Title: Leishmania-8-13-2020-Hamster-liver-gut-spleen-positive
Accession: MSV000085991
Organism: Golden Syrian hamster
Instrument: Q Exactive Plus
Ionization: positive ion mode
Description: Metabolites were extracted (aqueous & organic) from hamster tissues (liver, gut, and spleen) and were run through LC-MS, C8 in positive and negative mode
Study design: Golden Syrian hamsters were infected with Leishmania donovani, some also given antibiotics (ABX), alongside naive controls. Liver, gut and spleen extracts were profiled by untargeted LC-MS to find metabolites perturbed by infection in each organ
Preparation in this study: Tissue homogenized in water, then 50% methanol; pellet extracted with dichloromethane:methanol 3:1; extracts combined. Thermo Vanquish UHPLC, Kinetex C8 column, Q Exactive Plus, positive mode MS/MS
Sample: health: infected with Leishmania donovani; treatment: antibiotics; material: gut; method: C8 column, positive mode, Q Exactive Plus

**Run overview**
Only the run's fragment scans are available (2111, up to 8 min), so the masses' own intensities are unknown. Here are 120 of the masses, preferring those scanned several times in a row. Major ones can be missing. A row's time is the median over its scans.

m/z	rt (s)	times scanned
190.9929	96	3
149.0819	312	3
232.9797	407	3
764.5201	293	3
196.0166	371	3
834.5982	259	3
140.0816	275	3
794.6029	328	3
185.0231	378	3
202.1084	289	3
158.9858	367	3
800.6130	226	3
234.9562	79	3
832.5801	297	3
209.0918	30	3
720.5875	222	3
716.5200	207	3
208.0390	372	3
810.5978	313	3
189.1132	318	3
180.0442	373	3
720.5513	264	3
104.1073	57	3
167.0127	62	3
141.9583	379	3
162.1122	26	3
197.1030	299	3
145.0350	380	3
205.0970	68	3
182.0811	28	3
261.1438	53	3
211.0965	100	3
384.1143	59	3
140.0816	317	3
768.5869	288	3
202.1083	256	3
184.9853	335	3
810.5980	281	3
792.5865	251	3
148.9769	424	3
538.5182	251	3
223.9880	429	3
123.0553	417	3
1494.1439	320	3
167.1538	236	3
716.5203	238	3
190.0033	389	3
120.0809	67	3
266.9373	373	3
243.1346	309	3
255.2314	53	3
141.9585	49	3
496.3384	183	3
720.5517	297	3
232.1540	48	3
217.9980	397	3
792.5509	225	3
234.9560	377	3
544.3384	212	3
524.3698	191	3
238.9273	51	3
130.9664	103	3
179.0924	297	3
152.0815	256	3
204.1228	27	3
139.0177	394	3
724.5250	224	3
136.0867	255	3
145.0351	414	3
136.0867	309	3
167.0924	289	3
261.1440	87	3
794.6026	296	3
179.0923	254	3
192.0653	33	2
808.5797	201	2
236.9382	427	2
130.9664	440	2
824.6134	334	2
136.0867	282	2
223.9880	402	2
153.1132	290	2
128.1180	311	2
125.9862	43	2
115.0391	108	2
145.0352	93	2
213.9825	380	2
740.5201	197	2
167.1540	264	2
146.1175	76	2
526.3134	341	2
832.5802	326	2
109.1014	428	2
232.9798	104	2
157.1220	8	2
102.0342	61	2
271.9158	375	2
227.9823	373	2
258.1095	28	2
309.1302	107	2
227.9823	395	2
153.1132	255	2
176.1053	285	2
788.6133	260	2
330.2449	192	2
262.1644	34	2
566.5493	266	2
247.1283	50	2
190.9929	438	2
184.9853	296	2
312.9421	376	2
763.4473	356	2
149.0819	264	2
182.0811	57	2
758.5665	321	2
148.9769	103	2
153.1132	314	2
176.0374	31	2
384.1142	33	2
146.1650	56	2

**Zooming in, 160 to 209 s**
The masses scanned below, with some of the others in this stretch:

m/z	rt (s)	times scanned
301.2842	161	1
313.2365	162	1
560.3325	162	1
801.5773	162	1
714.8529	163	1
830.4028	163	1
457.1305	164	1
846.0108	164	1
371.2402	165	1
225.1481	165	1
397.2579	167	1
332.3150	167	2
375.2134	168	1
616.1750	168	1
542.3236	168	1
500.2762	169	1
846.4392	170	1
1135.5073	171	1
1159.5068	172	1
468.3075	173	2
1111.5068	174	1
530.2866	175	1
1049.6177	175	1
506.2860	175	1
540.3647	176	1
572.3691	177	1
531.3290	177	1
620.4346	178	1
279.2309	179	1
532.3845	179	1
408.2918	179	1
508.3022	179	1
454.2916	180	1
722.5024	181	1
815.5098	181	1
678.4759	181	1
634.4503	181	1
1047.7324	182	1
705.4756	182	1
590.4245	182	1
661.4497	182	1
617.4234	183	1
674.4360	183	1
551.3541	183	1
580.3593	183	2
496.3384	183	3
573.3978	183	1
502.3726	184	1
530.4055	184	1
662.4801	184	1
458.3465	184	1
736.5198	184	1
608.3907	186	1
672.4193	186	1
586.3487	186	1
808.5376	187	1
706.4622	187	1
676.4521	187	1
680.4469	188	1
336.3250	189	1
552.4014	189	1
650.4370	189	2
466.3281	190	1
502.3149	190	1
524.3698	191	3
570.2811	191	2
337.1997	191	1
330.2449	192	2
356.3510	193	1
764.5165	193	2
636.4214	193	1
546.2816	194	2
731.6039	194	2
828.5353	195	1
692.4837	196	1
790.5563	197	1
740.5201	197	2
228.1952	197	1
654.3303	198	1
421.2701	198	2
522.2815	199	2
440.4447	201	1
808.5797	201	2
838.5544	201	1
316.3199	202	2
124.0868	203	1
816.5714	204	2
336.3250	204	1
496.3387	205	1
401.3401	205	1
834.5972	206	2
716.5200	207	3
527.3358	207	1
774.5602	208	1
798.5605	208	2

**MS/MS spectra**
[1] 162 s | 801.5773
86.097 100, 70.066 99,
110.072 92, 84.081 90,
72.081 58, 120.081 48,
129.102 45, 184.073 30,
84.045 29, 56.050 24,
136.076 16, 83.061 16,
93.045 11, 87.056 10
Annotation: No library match. Formula: undetermined. Low-mass fragments fit 136.076 C8H10NO+, 120.081 C8H10N+, 110.072 C5H8N3+, 93.045 C5H5N2+, 87.056 C3H7N2O+, 86.097 C5H12N+, 84.081 C5H10N+, 84.045 C4H6NO+, 83.061 C4H7N2+, 72.081 C4H10N+, 70.066 C4H8N+, 56.050 C3H6N+.

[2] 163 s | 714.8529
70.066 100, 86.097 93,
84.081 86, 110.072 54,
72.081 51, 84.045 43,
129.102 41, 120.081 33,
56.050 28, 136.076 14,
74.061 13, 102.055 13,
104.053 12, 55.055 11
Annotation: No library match. Formula: undetermined. Low-mass fragments fit 120.081 C8H10N+, 110.072 C5H8N3+, 102.055 C4H8NO2+, 86.097 C5H12N+, 84.081 C5H10N+, 84.045 C4H6NO+, 74.061 C3H8NO+, 72.081 C4H10N+, 70.066 C4H8N+, 56.050 C3H6N+, 55.055 C4H7+.

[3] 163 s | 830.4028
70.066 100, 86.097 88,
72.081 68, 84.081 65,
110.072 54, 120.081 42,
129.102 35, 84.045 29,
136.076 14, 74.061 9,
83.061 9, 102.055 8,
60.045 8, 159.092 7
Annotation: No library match. Formula: undetermined. Low-mass fragments fit 159.092 C10H11N2+, 120.081 C8H10N+, 110.072 C5H8N3+, 102.055 C4H8NO2+, 86.097 C5H12N+, 84.081 C5H10N+, 84.045 C4H6NO+, 83.061 C4H7N2+, 74.061 C3H8NO+, 72.081 C4H10N+, 70.066 C4H8N+, 60.045 C2H6NO+.

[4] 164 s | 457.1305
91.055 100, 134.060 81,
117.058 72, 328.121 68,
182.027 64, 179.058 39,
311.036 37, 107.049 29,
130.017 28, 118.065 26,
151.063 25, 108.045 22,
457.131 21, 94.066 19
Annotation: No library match. Formula: undetermined. Low-mass fragments fit 118.065 C8H8N+, 108.045 C6H6NO+, 107.049 C7H7O+, 94.066 C6H8N+, 91.055 C7H7+.

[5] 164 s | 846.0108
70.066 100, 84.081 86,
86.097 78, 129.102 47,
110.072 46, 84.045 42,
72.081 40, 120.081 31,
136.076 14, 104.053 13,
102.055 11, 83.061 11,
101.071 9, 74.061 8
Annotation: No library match. Formula: undetermined. Low-mass fragments fit 120.081 C8H10N+, 110.072 C5H8N3+, 102.055 C4H8NO2+, 101.071 C4H9N2O+, 86.097 C5H12N+, 84.081 C5H10N+, 84.045 C4H6NO+, 83.061 C4H7N2+, 74.061 C3H8NO+, 72.081 C4H10N+, 70.066 C4H8N+.

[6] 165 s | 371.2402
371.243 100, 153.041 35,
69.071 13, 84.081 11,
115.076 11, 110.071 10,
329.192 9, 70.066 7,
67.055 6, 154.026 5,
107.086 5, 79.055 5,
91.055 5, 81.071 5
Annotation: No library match. Formula: undetermined. Low-mass fragments fit 115.076 C6H11O2+, 110.071 C5H8N3+, 107.086 C8H11+, 91.055 C7H7+, 84.081 C5H10N+, 81.071 C6H9+, 79.055 C6H7+, 70.066 C4H8N+, 69.071 C5H9+, 67.055 C5H7+.

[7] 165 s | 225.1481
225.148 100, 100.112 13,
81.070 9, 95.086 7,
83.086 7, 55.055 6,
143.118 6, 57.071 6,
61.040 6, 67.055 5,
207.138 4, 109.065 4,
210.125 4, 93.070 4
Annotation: C13H21O3+; most likely C13H20O3 as [M+H]+. No structure assigned.
Ranked candidates for C13H20O3 [M+H]+:
  Methyl jasmonate, CCC=CCC1C(=O)CCC1CC(=O)OC 0.12
  not listed 0.88
Assigned peaks:
  m/z 55.055 C4H7+
  m/z 57.071 C4H9+
  m/z 67.055 C5H7+
  m/z 81.070 C6H9+
  m/z 83.086 C6H11+
  m/z 93.070 C7H9+
  m/z 95.086 C7H11+
  m/z 109.065 C7H9O+
  m/z 207.138 C13H19O2+
  m/z 210.125 C12H18O3+•
  m/z 225.148 C13H21O3+ (precursor)

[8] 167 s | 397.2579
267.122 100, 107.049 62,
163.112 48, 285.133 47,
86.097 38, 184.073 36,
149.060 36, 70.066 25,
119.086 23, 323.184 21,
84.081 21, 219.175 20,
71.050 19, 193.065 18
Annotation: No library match. Formula: undetermined. Low-mass fragments fit 119.086 C9H11+, 86.097 C5H12N+, 84.081 C5H10N+, 71.050 C4H7O+, 70.066 C4H8N+.

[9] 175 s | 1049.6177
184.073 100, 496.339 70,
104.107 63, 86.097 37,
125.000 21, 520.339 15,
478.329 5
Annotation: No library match. Formula: undetermined. Low-mass fragments fit 104.107 C5H14NO+, 86.097 C5H12N+.

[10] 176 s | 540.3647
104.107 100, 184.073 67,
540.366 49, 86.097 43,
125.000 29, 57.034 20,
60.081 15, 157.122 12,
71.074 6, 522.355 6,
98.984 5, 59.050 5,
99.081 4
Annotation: C26H55NO8P+; most likely C26H54NO8P as [M+H]+. No structure assigned. Likely class: Glycerophospholipids.
Assigned peaks:
  m/z 57.034 C3H5O+
  m/z 59.050 C3H7O+
  m/z 60.081 C3H10N+
  m/z 86.097 C5H12N+
  m/z 98.984 H4O4P+
  m/z 99.081 C6H11O+
  m/z 104.107 C5H14NO+
  m/z 125.000 C2H6O4P+
  m/z 157.122 C9H17O2+
  m/z 184.073 C5H15NO4P+
  m/z 522.355 C26H53NO7P+
  m/z 540.366 C26H55NO8P+ (precursor)

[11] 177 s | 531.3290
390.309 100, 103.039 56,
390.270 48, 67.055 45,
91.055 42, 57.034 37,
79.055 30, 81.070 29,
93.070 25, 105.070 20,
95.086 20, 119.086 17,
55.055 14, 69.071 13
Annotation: Ion formula probably C27H49NO7P+. The selected precursor is its M+1 isotope peak.

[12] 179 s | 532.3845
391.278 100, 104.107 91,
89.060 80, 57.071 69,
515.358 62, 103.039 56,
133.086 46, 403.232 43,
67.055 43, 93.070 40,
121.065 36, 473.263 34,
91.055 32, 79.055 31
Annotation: Ion formula probably C28H54NO8+.
Assigned peaks:
  m/z 57.071 C4H9+
  m/z 67.055 C5H7+
  m/z 79.055 C6H7+
  m/z 91.055 C7H7+
  m/z 93.070 C7H9+
  m/z 103.039 C4H7O3+
  m/z 121.065 C8H9O+
  m/z 403.232 C20H35O8+
  m/z 515.358 C28H51O8+

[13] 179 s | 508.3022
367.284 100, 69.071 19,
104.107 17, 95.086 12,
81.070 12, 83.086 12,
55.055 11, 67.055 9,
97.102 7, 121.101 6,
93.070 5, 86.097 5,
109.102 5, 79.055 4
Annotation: C24H47NO8P+; most likely C24H46NO8P as [M+H]+. No structure assigned.
Ranked candidates for C24H46NO8P [M+H]+:
  CCCCCCCCC=CCCCCCCCC(=O)OCC(COP(=O)(O)OCCN)OC=O (in silico) 0.07
  not listed 0.93
Assigned peaks:
  m/z 55.055 C4H7+
  m/z 67.055 C5H7+
  m/z 69.071 C5H9+
  m/z 79.055 C6H7+
  m/z 81.070 C6H9+
  m/z 83.086 C6H11+
  m/z 86.097 C5H12N+
  m/z 93.070 C7H9+
  m/z 95.086 C7H11+
  m/z 97.102 C7H13+
  m/z 104.107 C5H14NO+
  m/z 109.102 C8H13+
  m/z 121.101 C9H13+
  m/z 367.284 C22H39O4+

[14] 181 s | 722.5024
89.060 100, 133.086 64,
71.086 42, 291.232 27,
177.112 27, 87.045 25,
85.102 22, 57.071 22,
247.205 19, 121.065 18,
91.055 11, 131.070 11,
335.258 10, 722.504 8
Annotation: [M+NH4]+ of C37H68O12; a weak lead is CCCCCCCCCc1ccc(OCCOCCOCCOCCOCCOCCOCCOCCOCCOCCOCCO)cc1 or something close to it. Likely class: Phenol ethers.
Ranked candidates for C37H68O12 [M+NH4]+:
  CCCCCCCCCc1ccc(OCCOCCOCCOCCOCCOCCOCCOCCOCCOCCOCCO)cc1 0.37
  CCCCCCC(C)(C)c1ccc(OCCOCCOCCOCCOCCOCCOCCOCCOCCOCCOCCO)cc1 0.11
  CCC(C)CCC(CC)c1ccc(OCCOCCOCCOCCOCCOCCOCCOCCOCCOCCOCCO)cc1 0.06
  not listed 0.46
Assigned peaks:
  m/z 57.071 C4H9+
  m/z 71.086 C5H11+
  m/z 85.102 C6H13+
  m/z 87.045 C4H7O2+
  m/z 89.060 C4H9O2+
  m/z 91.055 C7H7+
  m/z 121.065 C8H9O+
  m/z 131.070 C6H11O3+
  m/z 133.086 C6H13O3+
  m/z 177.112 C8H17O4+
  m/z 247.205 C17H27O+
  m/z 291.232 C19H31O2+
  m/z 335.258 C21H35O3+
  m/z 722.504 C37H72NO12+ (precursor)

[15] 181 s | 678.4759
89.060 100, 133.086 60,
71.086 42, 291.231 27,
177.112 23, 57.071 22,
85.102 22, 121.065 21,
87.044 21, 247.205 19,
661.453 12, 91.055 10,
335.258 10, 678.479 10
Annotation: [M+NH4]+ of C35H64O11; a weak lead is CCCCCCCCCc1ccc(OCCOCCOCCOCCOCCOCCOCCOCCOCCOCCO)cc1 or something close to it.
Ranked candidates for C35H64O11 [M+NH4]+:
  CCCCCCCCCc1ccc(OCCOCCOCCOCCOCCOCCOCCOCCOCCOCCO)cc1 0.17
  CCCCCCC(C)(C)c1ccc(OCCOCCOCCOCCOCCOCCOCCOCCOCCOCCO)cc1 0.14
  CC(C)CC(C)CC(C)c1ccc(OCCOCCOCCOCCOCCOCCOCCOCCOCCOCCO)cc1 0.06
  not listed 0.63
Assigned peaks:
  m/z 57.071 C4H9+
  m/z 71.086 C5H11+
  m/z 85.102 C6H13+
  m/z 87.044 C4H7O2+
  m/z 89.060 C4H9O2+
  m/z 91.055 C7H7+
  m/z 121.065 C8H9O+
  m/z 133.086 C6H13O3+
  m/z 177.112 C8H17O4+
  m/z 247.205 C17H27O+
  m/z 291.231 C19H31O2+
  m/z 335.258 C21H35O3+
  m/z 661.453 C35H65O11+
  m/z 678.479 C35H68NO11+ (precursor)

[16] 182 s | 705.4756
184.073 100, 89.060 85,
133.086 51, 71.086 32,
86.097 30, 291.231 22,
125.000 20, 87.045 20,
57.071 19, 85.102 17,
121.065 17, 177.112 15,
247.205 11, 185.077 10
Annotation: Elutes with scan 14, and together they fit one molecule, C37H68O12, as [M+NH4]+ there and [M+H]+ here. Going by this scan only: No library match. Formula: undetermined. Low-mass fragments fit 89.060 C4H9O2+, 87.045 C4H7O2+, 86.097 C5H12N+, 85.102 C6H13+, 71.086 C5H11+, 57.071 C4H9+.

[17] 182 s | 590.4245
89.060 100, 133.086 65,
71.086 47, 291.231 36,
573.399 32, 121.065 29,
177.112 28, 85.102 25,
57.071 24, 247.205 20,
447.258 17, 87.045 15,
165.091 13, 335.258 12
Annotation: [M+NH4]+ of C31H56O9; a weak lead is CCCCCCCCCc1ccc(OCCOCCOCCOCCOCCOCCOCCOCCO)cc1 or something close to it. Likely class: Phenol ethers.
Ranked candidates for C31H56O9 [M+NH4]+:
  CCCCCCCCCc1ccc(OCCOCCOCCOCCOCCOCCOCCOCCO)cc1 0.30
  CCCCCCC(C)(C)c1ccc(OCCOCCOCCOCCOCCOCCOCCOCCO)cc1 0.20
  not listed 0.50
Assigned peaks:
  m/z 57.071 C4H9+
  m/z 71.086 C5H11+
  m/z 85.102 C6H13+
  m/z 87.045 C4H7O2+
  m/z 121.065 C8H9O+
  m/z 165.091 C10H13O2+
  m/z 247.205 C17H27O+
  m/z 291.231 C19H31O2+
  m/z 447.258 C22H39O9+
  m/z 573.399 C31H57O9+

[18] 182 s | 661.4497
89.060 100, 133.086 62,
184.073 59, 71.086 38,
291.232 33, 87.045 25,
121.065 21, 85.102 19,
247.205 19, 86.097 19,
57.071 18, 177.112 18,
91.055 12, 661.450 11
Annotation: Comes out with scan 15, and the two masses fit one molecule, C35H64O11, as [M+NH4]+ there and [M+H]+ here. From this scan alone: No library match. Formula: undetermined. Low-mass fragments fit 91.055 C7H7+, 89.060 C4H9O2+, 87.045 C4H7O2+, 86.097 C5H12N+, 85.102 C6H13+, 71.086 C5H11+, 57.071 C4H9+.

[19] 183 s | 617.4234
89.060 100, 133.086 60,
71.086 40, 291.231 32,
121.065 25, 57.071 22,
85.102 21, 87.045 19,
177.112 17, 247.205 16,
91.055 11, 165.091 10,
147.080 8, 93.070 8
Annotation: Likely Nonoxynol-9, CCCCCCCCCc1ccc(OCCOCCOCCOCCOCCOCCOCCOCCOCCO)cc1 (C33H60O10, [M+H]+). Likely class: Phenol ethers.
Ranked candidates for C33H60O10 [M+H]+:
  Nonoxynol-9, CCCCCCCCCc1ccc(OCCOCCOCCOCCOCCOCCOCCOCCOCCO)cc1 0.74
  CCC(C)CC(C)(CC)c1ccc(OCCOCCOCCOCCOCCOCCOCCOCCOCCO)cc1 0.04
  not listed 0.22
Assigned peaks:
  m/z 57.071 C4H9+
  m/z 71.086 C5H11+
  m/z 85.102 C6H13+
  m/z 87.045 C4H7O2+
  m/z 89.060 C4H9O2+
  m/z 91.055 C7H7+ benzyl/tropylium
  m/z 93.070 C7H9+
  m/z 121.065 C8H9O+
  m/z 133.086 C6H13O3+
  m/z 147.080 C10H11O+
  m/z 165.091 C10H13O2+
  m/z 177.112 C8H17O4+
  m/z 247.205 C17H27O+
  m/z 291.231 C19H31O2+

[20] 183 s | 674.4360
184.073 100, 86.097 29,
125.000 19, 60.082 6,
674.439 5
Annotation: Ion formula probably C35H65NO9P+. Likely class: Glycerophospholipids.
Assigned peaks:
  m/z 60.082 C3H10N+
  m/z 86.097 C5H12N+
  m/z 125.000 C2H6O4P+
  m/z 184.073 C5H15NO4P+
  m/z 674.439 C35H65NO9P+ (precursor)

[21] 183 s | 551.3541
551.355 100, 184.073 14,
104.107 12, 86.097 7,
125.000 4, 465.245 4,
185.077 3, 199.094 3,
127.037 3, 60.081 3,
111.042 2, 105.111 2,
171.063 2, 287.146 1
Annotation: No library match. Formula: undetermined. Low-mass fragments fit 104.107 C5H14NO+, 86.097 C5H12N+, 60.081 C3H10N+.

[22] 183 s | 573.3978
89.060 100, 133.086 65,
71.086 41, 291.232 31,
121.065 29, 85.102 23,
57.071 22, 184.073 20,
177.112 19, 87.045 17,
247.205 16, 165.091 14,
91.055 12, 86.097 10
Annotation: Appears at about the same time as scan 17, and the two masses fit one molecule, C31H56O9, as [M+NH4]+ there and [M+H]+ here. [M+H]+ of C31H56O9; a weak lead is CCCCCCCCCc1ccc(OCCOCCOCCOCCOCCOCCOCCOCCO)cc1 or something close to it. Likely class: Phenol ethers.
Ranked candidates for C31H56O9 [M+H]+:
  CCCCCCCCCc1ccc(OCCOCCOCCOCCOCCOCCOCCOCCO)cc1 0.24
  CCCCCCC(C)(C)c1ccc(OCCOCCOCCOCCOCCOCCOCCOCCO)cc1 0.06
  CCC(C)CCC(CC)c1ccc(OCCOCCOCCOCCOCCOCCOCCOCCO)cc1 0.03
  not listed 0.67
Assigned peaks:
  m/z 57.071 C4H9+
  m/z 71.086 C5H11+
  m/z 85.102 C6H13+
  m/z 87.045 C4H7O2+
  m/z 91.055 C7H7+
  m/z 121.065 C8H9O+
  m/z 165.091 C10H13O2+
  m/z 247.205 C17H27O+
  m/z 291.232 C19H31O2+

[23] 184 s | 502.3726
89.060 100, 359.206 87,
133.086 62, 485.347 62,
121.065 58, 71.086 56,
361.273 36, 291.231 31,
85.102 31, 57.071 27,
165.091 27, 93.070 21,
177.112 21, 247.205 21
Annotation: C27H52NO7+; most likely C27H48O7 as [M+NH4]+. No structure assigned. Likely class: Benzene and substituted derivatives.
Ranked candidates for C27H48O7 [M+NH4]+:
  CCCCCCC(C)(C)c1ccc(OCCOCCOCCOCCOCCOCCO)cc1 0.21
  CCCCCCCCCc1ccc(OCCOCCOCCOCCOCCOCCO)cc1 0.14
  not listed 0.65
Assigned peaks:
  m/z 57.071 C4H9+
  m/z 71.086 C5H11+
  m/z 85.102 C6H13+
  m/z 93.070 C7H9+
  m/z 121.065 C8H9O+
  m/z 165.091 C10H13O2+
  m/z 247.205 C17H27O+
  m/z 359.206 C18H31O7+
  m/z 485.347 C27H49O7+

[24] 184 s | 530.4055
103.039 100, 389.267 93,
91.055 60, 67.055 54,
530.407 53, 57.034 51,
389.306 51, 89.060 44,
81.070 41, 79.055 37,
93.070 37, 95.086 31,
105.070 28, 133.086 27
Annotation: C29H56NO7+; most likely C29H52O7 as [M+NH4]+. No structure assigned. This scan alone may not settle the call.
Ranked candidates for C29H52O7 [M+NH4]+:
  CCCCCCCCCCCc1ccc(OCCOCCOCCOCCOCCOCCO)cc1 (in silico) 0.10
  CCCCCCCCCc1ccc(OCCOCCOCCOCCOCCOCCOCC)cc1 0.08
  CCCCCCCCCCCC#CC#CCCOCCOCCOCCOCCOCCOCCO 0.03
  not listed 0.79
Assigned peaks:
  m/z 57.034 C3H5O+
  m/z 67.055 C5H7+
  m/z 79.055 C6H7+
  m/z 81.070 C6H9+
  m/z 91.055 C7H7+
  m/z 93.070 C7H9+
  m/z 95.086 C7H11+
  m/z 103.039 C4H7O3+
  m/z 105.070 C8H9+
  m/z 530.407 C29H56NO7+ (precursor)

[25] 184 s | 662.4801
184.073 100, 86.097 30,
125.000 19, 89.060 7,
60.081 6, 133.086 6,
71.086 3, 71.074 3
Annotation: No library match. Formula: undetermined. Low-mass fragments fit 89.060 C4H9O2+, 86.097 C5H12N+, 60.081 C3H10N+.

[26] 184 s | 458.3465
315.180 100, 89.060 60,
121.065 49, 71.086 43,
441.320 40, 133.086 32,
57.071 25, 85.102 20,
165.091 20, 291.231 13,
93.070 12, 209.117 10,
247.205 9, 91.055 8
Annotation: C25H48NO6+; most likely C25H44O6 as [M+NH4]+. No structure assigned. Likely class: Benzene and substituted derivatives.
Ranked candidates for C25H44O6 [M+NH4]+:
  CCCCCCC(C)(C)c1ccc(OCCOCCOCCOCCOCCO)cc1 0.28
  CCCCCCCCCc1ccc(OCCOCCOCCOCCOCCO)cc1 0.14
  not listed 0.58
Assigned peaks:
  m/z 57.071 C4H9+
  m/z 71.086 C5H11+
  m/z 85.102 C6H13+
  m/z 91.055 C7H7+
  m/z 93.070 C7H9+
  m/z 121.065 C8H9O+
  m/z 165.091 C10H13O2+
  m/z 209.117 C12H17O3+
  m/z 315.180 C16H27O6+
  m/z 441.320 C25H45O6+

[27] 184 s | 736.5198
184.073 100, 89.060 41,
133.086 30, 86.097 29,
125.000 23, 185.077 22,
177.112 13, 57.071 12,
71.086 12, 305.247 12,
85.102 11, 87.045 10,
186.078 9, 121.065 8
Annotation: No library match. Formula: undetermined. Low-mass fragments fit 89.060 C4H9O2+, 87.045 C4H7O2+, 86.097 C5H12N+, 85.102 C6H13+, 71.086 C5H11+, 57.071 C4H9+.

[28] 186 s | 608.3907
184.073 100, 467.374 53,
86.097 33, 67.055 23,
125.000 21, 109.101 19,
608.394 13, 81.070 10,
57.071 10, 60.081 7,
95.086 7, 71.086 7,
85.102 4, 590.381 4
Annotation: Ion formula probably C30H59NO9P+. Likely class: Glycerophospholipids.
Assigned peaks:
  m/z 57.071 C4H9+
  m/z 60.081 C3H10N+
  m/z 67.055 C5H7+
  m/z 71.086 C5H11+
  m/z 81.070 C6H9+
  m/z 86.097 C5H12N+
  m/z 95.086 C7H11+
  m/z 109.101 C8H13+
  m/z 125.000 C2H6O4P+
  m/z 184.073 C5H15NO4P+
  m/z 467.374 C28H51O5+
  m/z 608.394 C30H59NO9P+ (precursor)

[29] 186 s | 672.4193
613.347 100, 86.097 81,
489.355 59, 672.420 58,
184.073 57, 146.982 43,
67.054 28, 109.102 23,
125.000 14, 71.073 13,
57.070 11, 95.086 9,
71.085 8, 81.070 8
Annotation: A weak lead: PC 25:1;O, C33H64NO9P, [M+Na]+.
Assigned peaks:
  m/z 57.070 C4H9+
  m/z 67.054 C5H7+
  m/z 71.085 C5H11+
  m/z 81.070 C6H9+
  m/z 86.097 C5H12N+
  m/z 95.086 C7H11+
  m/z 109.102 C8H13+
  m/z 146.982 C2H5NaO4P+
  m/z 489.355 C28H50NaO5+
  m/z 613.347 C30H55NaO9P+
  m/z 672.420 C33H64NNaO9P+ (precursor)

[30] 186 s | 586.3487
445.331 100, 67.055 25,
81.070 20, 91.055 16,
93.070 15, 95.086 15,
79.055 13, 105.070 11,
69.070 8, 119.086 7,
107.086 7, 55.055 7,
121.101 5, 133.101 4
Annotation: PE 25:4, C30H52NO8P, [M+H]+; phosphatidylethanolamine by its class-specific fragments.
Assigned peaks:
  m/z 55.055 C4H7+
  m/z 67.055 C5H7+
  m/z 69.070 C5H9+
  m/z 79.055 C6H7+
  m/z 81.070 C6H9+
  m/z 91.055 C7H7+
  m/z 93.070 C7H9+
  m/z 95.086 C7H11+
  m/z 105.070 C8H9+
  m/z 107.086 C8H11+
  m/z 119.086 C9H11+
  m/z 121.101 C9H13+
  m/z 133.101 C10H13+
  m/z 445.331 C28H45O4+

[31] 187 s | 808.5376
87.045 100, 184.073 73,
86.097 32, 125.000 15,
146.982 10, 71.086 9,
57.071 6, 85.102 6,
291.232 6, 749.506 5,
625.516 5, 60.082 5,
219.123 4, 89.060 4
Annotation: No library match. Formula: undetermined. Low-mass fragments fit 87.045 C4H7O2+, 86.097 C5H12N+, 85.102 C6H13+, 71.086 C5H11+, 57.071 C4H9+.

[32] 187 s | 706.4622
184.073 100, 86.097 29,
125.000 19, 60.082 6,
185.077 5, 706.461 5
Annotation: Composition C36H69NO10P+; not identified further. Likely class: Glycerophospholipids.
Assigned peaks:
  m/z 60.082 C3H10N+
  m/z 86.097 C5H12N+
  m/z 125.000 C2H6O4P+
  m/z 184.073 C5H15NO4P+
  m/z 706.461 C36H69NO10P+ (precursor)

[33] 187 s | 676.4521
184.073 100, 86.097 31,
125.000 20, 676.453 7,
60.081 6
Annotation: Ion formula probably C35H67NO9P+.
Assigned peaks:
  m/z 60.081 C3H10N+
  m/z 86.097 C5H12N+
  m/z 125.000 C2H6O4P+
  m/z 184.073 C5H15NO4P+
  m/z 676.453 C35H67NO9P+ (precursor)

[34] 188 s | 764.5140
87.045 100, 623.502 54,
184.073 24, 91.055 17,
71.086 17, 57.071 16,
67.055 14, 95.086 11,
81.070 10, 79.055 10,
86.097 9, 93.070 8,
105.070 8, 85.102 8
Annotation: Ion formula probably C41H76NNaO8P+. Another ion of the same compound would help confirm this.
Assigned peaks:
  m/z 57.071 C4H9+
  m/z 67.055 C5H7+
  m/z 71.086 C5H11+
  m/z 79.055 C6H7+
  m/z 81.070 C6H9+
  m/z 85.102 C6H13+
  m/z 86.097 C5H12N+
  m/z 87.045 C4H7O2+
  m/z 91.055 C7H7+
  m/z 93.070 C7H9+
  m/z 95.086 C7H11+
  m/z 105.070 C8H9+
  m/z 623.502 C39H68NaO4+

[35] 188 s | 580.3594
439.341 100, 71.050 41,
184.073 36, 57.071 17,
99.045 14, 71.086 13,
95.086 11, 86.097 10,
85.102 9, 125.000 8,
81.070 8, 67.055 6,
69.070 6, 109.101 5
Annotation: Composition C28H55NO9P+; not identified further. Likely class: Glycerophospholipids.
Assigned peaks:
  m/z 57.071 C4H9+
  m/z 67.055 C5H7+
  m/z 69.070 C5H9+
  m/z 71.050 C4H7O+
  m/z 71.086 C5H11+
  m/z 81.070 C6H9+
  m/z 85.102 C6H13+
  m/z 86.097 C5H12N+
  m/z 95.086 C7H11+
  m/z 99.045 C5H7O2+
  m/z 109.101 C8H13+
  m/z 125.000 C2H6O4P+
  m/z 184.073 C5H15NO4P+

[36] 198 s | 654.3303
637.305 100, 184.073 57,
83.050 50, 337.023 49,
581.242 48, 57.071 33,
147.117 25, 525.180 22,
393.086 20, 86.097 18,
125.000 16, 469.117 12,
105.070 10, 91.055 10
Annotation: Ion formula probably C33H54NO8P2+.
Assigned peaks:
  m/z 57.071 C4H9+
  m/z 83.050 C5H7O+
  m/z 91.055 C7H7+
  m/z 105.070 C8H9+
  m/z 125.000 C2H6O4P+
  m/z 147.117 C11H15+
  m/z 184.073 C5H15NO4P+
  m/z 337.023 C11H15O8P2+
  m/z 393.086 C15H23O8P2+
  m/z 469.117 C21H27O8P2+
  m/z 525.180 C25H35O8P2+
  m/z 581.242 C29H43O8P2+
  m/z 637.305 C33H51O8P2+

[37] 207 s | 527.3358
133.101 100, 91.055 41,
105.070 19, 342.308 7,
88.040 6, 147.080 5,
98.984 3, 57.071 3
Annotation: C32H47O6+; most likely C32H46O6 as [M+H]+. No structure assigned.
Assigned peaks:
  m/z 91.055 C7H7+
  m/z 105.070 C8H9+
  m/z 133.101 C10H13+
  m/z 147.080 C10H11O+

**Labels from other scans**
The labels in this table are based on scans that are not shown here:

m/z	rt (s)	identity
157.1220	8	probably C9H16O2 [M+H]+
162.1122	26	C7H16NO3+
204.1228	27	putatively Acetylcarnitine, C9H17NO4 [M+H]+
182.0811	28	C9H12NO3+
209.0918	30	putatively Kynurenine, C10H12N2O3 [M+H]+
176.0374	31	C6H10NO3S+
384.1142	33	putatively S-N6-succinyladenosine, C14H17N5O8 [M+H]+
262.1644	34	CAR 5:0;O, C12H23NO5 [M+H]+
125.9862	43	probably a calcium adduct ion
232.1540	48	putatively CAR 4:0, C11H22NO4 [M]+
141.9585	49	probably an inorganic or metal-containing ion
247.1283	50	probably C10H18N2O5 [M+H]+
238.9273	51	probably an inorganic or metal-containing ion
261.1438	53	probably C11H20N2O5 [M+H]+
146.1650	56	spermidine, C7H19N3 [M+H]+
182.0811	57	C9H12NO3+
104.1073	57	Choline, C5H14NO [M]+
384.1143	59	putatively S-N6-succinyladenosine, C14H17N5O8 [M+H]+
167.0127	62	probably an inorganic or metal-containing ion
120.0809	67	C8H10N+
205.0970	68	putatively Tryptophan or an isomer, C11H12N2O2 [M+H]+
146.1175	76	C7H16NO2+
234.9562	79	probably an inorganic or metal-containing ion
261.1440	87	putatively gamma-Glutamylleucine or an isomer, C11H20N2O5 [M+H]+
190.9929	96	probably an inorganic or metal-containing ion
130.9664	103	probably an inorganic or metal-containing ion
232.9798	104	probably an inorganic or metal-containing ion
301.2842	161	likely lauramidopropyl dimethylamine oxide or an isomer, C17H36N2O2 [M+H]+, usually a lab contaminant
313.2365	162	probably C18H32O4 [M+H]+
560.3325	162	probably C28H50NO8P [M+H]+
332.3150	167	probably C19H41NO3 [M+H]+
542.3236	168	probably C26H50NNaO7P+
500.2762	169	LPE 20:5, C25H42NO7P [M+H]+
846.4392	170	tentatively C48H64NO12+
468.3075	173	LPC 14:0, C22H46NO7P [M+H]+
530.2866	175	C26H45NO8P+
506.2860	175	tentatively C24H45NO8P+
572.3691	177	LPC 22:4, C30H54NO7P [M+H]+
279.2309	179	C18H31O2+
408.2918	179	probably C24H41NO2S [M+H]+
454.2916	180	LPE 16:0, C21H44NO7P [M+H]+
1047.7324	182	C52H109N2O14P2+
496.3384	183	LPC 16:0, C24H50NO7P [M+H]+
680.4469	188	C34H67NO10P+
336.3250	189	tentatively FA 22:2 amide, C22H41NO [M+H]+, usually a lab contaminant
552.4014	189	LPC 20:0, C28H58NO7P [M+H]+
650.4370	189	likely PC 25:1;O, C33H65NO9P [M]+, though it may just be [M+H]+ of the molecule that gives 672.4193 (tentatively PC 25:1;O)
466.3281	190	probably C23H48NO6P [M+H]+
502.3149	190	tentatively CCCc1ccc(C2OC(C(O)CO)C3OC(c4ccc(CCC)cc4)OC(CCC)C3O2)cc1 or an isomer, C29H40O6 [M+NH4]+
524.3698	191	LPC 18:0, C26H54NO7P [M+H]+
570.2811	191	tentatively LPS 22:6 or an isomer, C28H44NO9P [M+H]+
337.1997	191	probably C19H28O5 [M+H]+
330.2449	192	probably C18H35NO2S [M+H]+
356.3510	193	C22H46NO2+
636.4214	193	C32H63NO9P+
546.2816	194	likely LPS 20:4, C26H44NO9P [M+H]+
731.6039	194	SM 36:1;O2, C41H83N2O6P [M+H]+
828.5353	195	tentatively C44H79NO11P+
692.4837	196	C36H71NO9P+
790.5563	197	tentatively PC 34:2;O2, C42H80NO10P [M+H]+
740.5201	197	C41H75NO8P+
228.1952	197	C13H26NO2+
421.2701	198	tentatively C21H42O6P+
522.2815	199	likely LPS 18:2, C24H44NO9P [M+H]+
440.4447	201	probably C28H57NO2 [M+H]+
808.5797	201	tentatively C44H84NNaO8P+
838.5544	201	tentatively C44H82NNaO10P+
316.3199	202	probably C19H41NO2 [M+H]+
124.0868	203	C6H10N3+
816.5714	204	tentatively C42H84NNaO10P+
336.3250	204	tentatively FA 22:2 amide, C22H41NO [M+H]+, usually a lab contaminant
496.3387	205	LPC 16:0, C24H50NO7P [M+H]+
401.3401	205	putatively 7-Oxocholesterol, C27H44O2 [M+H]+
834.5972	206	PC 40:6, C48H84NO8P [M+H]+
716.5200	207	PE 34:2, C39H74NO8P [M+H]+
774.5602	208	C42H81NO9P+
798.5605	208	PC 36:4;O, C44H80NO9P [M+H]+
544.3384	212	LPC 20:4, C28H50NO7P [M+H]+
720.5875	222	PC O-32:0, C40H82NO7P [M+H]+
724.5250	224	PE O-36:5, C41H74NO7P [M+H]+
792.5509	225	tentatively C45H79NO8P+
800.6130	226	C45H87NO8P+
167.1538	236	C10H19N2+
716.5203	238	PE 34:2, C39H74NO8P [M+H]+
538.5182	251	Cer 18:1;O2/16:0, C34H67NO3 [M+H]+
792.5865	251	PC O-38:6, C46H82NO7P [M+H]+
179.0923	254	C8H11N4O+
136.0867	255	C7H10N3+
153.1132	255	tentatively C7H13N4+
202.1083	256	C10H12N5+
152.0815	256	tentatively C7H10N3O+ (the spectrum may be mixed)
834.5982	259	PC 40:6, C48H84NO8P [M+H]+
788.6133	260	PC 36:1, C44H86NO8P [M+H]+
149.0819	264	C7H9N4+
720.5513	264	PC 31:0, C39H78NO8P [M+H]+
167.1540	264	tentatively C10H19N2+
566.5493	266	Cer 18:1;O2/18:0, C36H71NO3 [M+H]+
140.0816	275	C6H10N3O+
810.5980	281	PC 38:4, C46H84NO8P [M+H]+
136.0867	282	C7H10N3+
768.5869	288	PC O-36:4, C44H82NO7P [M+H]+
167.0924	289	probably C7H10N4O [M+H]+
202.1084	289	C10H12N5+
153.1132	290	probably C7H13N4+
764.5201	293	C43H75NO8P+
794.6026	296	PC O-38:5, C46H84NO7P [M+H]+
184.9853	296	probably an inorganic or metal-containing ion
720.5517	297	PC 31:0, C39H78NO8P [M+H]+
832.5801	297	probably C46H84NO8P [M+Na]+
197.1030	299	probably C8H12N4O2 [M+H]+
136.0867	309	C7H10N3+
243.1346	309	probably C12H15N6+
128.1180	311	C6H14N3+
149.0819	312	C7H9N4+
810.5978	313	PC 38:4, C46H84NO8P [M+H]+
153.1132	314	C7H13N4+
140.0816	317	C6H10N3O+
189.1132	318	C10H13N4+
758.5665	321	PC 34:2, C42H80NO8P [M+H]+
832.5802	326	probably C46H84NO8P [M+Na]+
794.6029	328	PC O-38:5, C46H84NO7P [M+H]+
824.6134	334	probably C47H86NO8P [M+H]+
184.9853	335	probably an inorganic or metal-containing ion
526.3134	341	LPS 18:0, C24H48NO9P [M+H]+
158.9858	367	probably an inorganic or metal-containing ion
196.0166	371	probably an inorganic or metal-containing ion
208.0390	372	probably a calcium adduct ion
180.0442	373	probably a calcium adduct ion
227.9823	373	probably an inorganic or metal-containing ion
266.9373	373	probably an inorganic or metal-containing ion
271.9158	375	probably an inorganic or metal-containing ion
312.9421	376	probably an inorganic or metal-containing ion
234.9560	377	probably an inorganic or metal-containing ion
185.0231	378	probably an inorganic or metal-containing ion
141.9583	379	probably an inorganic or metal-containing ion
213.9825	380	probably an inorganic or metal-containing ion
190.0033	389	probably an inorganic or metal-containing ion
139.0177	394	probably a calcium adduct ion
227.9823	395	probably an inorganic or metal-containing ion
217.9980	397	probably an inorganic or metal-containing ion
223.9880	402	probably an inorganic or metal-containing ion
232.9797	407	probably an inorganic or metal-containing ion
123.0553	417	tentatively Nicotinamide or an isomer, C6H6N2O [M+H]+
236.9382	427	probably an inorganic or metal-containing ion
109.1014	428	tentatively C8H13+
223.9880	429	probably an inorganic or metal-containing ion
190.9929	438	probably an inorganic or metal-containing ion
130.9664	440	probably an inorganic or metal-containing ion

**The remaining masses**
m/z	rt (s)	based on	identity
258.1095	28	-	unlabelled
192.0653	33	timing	probably [M+H-NH3]+ of the molecule that gives 209.0918 (putatively Kynurenine)
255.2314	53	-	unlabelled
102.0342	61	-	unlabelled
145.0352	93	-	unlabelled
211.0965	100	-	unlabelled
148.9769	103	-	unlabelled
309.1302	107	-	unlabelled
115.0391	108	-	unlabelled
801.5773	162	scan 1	unlabelled
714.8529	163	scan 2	unlabelled
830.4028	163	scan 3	unlabelled
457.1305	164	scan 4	unlabelled
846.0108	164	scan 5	unlabelled
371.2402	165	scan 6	unlabelled
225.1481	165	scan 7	probably C13H20O3 [M+H]+
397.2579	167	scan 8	unlabelled
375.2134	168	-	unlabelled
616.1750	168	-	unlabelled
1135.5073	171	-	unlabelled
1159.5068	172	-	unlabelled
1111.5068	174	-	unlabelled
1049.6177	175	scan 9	unlabelled
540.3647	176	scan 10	probably C26H54NO8P [M+H]+
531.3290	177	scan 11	perhaps an isotope peak of C27H49NO7P+
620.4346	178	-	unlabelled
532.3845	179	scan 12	tentatively C28H54NO8+
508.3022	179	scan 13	probably C24H46NO8P [M+H]+
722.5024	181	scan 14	tentatively CCCCCCCCCc1ccc(OCCOCCOCCOCCOCCOCCOCCOCCOCCOCCOCCO)cc1 or an isomer, C37H68O12 [M+NH4]+, usually a lab contaminant
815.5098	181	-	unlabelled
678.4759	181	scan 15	tentatively CCCCCCCCCc1ccc(OCCOCCOCCOCCOCCOCCOCCOCCOCCOCCO)cc1 or an isomer, C35H64O11 [M+NH4]+, usually a lab contaminant
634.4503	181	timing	probably [M+NH4]+ of the molecule that gives 617.4234 (likely Nonoxynol-9), usually a lab contaminant
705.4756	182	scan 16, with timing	probably [M+H]+ of the molecule that gives 722.5024 (C37H68O12), usually a lab contaminant
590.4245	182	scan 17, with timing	probably [M+NH4]+ of the molecule that gives 573.3978 (tentatively CCCCCCCCCc1ccc(OCCOCCOCCOCCOCCOCCOCCOCCO)cc1 or an isomer), usually a lab contaminant
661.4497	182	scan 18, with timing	probably [M+H]+ of the molecule that gives 678.4759 (C35H64O11), usually a lab contaminant
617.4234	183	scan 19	likely Nonoxynol-9, C33H60O10 [M+H]+, usually a lab contaminant
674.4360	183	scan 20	tentatively C35H65NO9P+
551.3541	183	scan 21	unlabelled
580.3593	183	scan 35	C28H55NO9P+
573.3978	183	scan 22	tentatively CCCCCCCCCc1ccc(OCCOCCOCCOCCOCCOCCOCCOCCO)cc1 or an isomer, C31H56O9 [M+H]+, usually a lab contaminant
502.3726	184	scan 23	probably C27H48O7 [M+NH4]+, in a PEG-type series, so probably a contaminant
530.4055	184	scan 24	probably C29H52O7 [M+NH4]+
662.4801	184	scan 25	unlabelled
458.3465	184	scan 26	probably C25H44O6 [M+NH4]+, in a PEG-type series, so probably a contaminant
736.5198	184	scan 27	unlabelled
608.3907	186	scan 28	tentatively C30H59NO9P+
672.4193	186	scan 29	tentatively PC 25:1;O, C33H64NO9P [M+Na]+
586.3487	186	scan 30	PE 25:4, C30H52NO8P [M+H]+
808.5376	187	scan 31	unlabelled
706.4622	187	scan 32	C36H69NO10P+
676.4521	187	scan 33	tentatively C35H67NO9P+
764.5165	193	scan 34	tentatively C41H76NNaO8P+
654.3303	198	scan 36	tentatively C33H54NO8P2+
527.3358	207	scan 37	probably C32H46O6 [M+H]+
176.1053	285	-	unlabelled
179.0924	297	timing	probably [M+H-H2O]+ of the molecule that gives 197.1030 (C8H12N4O2)
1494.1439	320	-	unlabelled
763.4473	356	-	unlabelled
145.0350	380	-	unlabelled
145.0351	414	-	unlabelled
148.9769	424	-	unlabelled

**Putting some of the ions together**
- At 30 s, 2 masses probably come from one molecule, putatively Kynurenine (C10H12N2O3): 209.0918 [M+H]+ and 192.0653 [M+H-NH3]+.
- At 181 s, 2 masses probably come from one molecule, tentatively CCCCCCCCCc1ccc(OCCOCCOCCOCCOCCOCCOCCOCCOCCOCCOCCO)cc1 or an isomer (C37H68O12), usually a lab contaminant: 722.5024 [M+NH4]+ and 705.4756 [M+H]+.
- At 181 s, 2 masses probably come from one molecule, tentatively CCCCCCCCCc1ccc(OCCOCCOCCOCCOCCOCCOCCOCCOCCOCCO)cc1 or an isomer (C35H64O11), usually a lab contaminant: 678.4759 [M+NH4]+ and 661.4497 [M+H]+.
- At 183 s, 2 masses probably come from one molecule, likely Nonoxynol-9 (C33H60O10), usually a lab contaminant: 617.4234 [M+H]+ and 634.4503 [M+NH4]+.
- At 183 s, 2 masses probably come from one molecule, tentatively CCCCCCCCCc1ccc(OCCOCCOCCOCCOCCOCCOCCOCCO)cc1 or an isomer (C31H56O9), usually a lab contaminant: 573.3978 [M+H]+ and 590.4245 [M+NH4]+.
- At 299 s, 2 masses probably come from one molecule, C8H12N4O2: 197.1030 [M+H]+ and 179.0924 [M+H-H2O]+.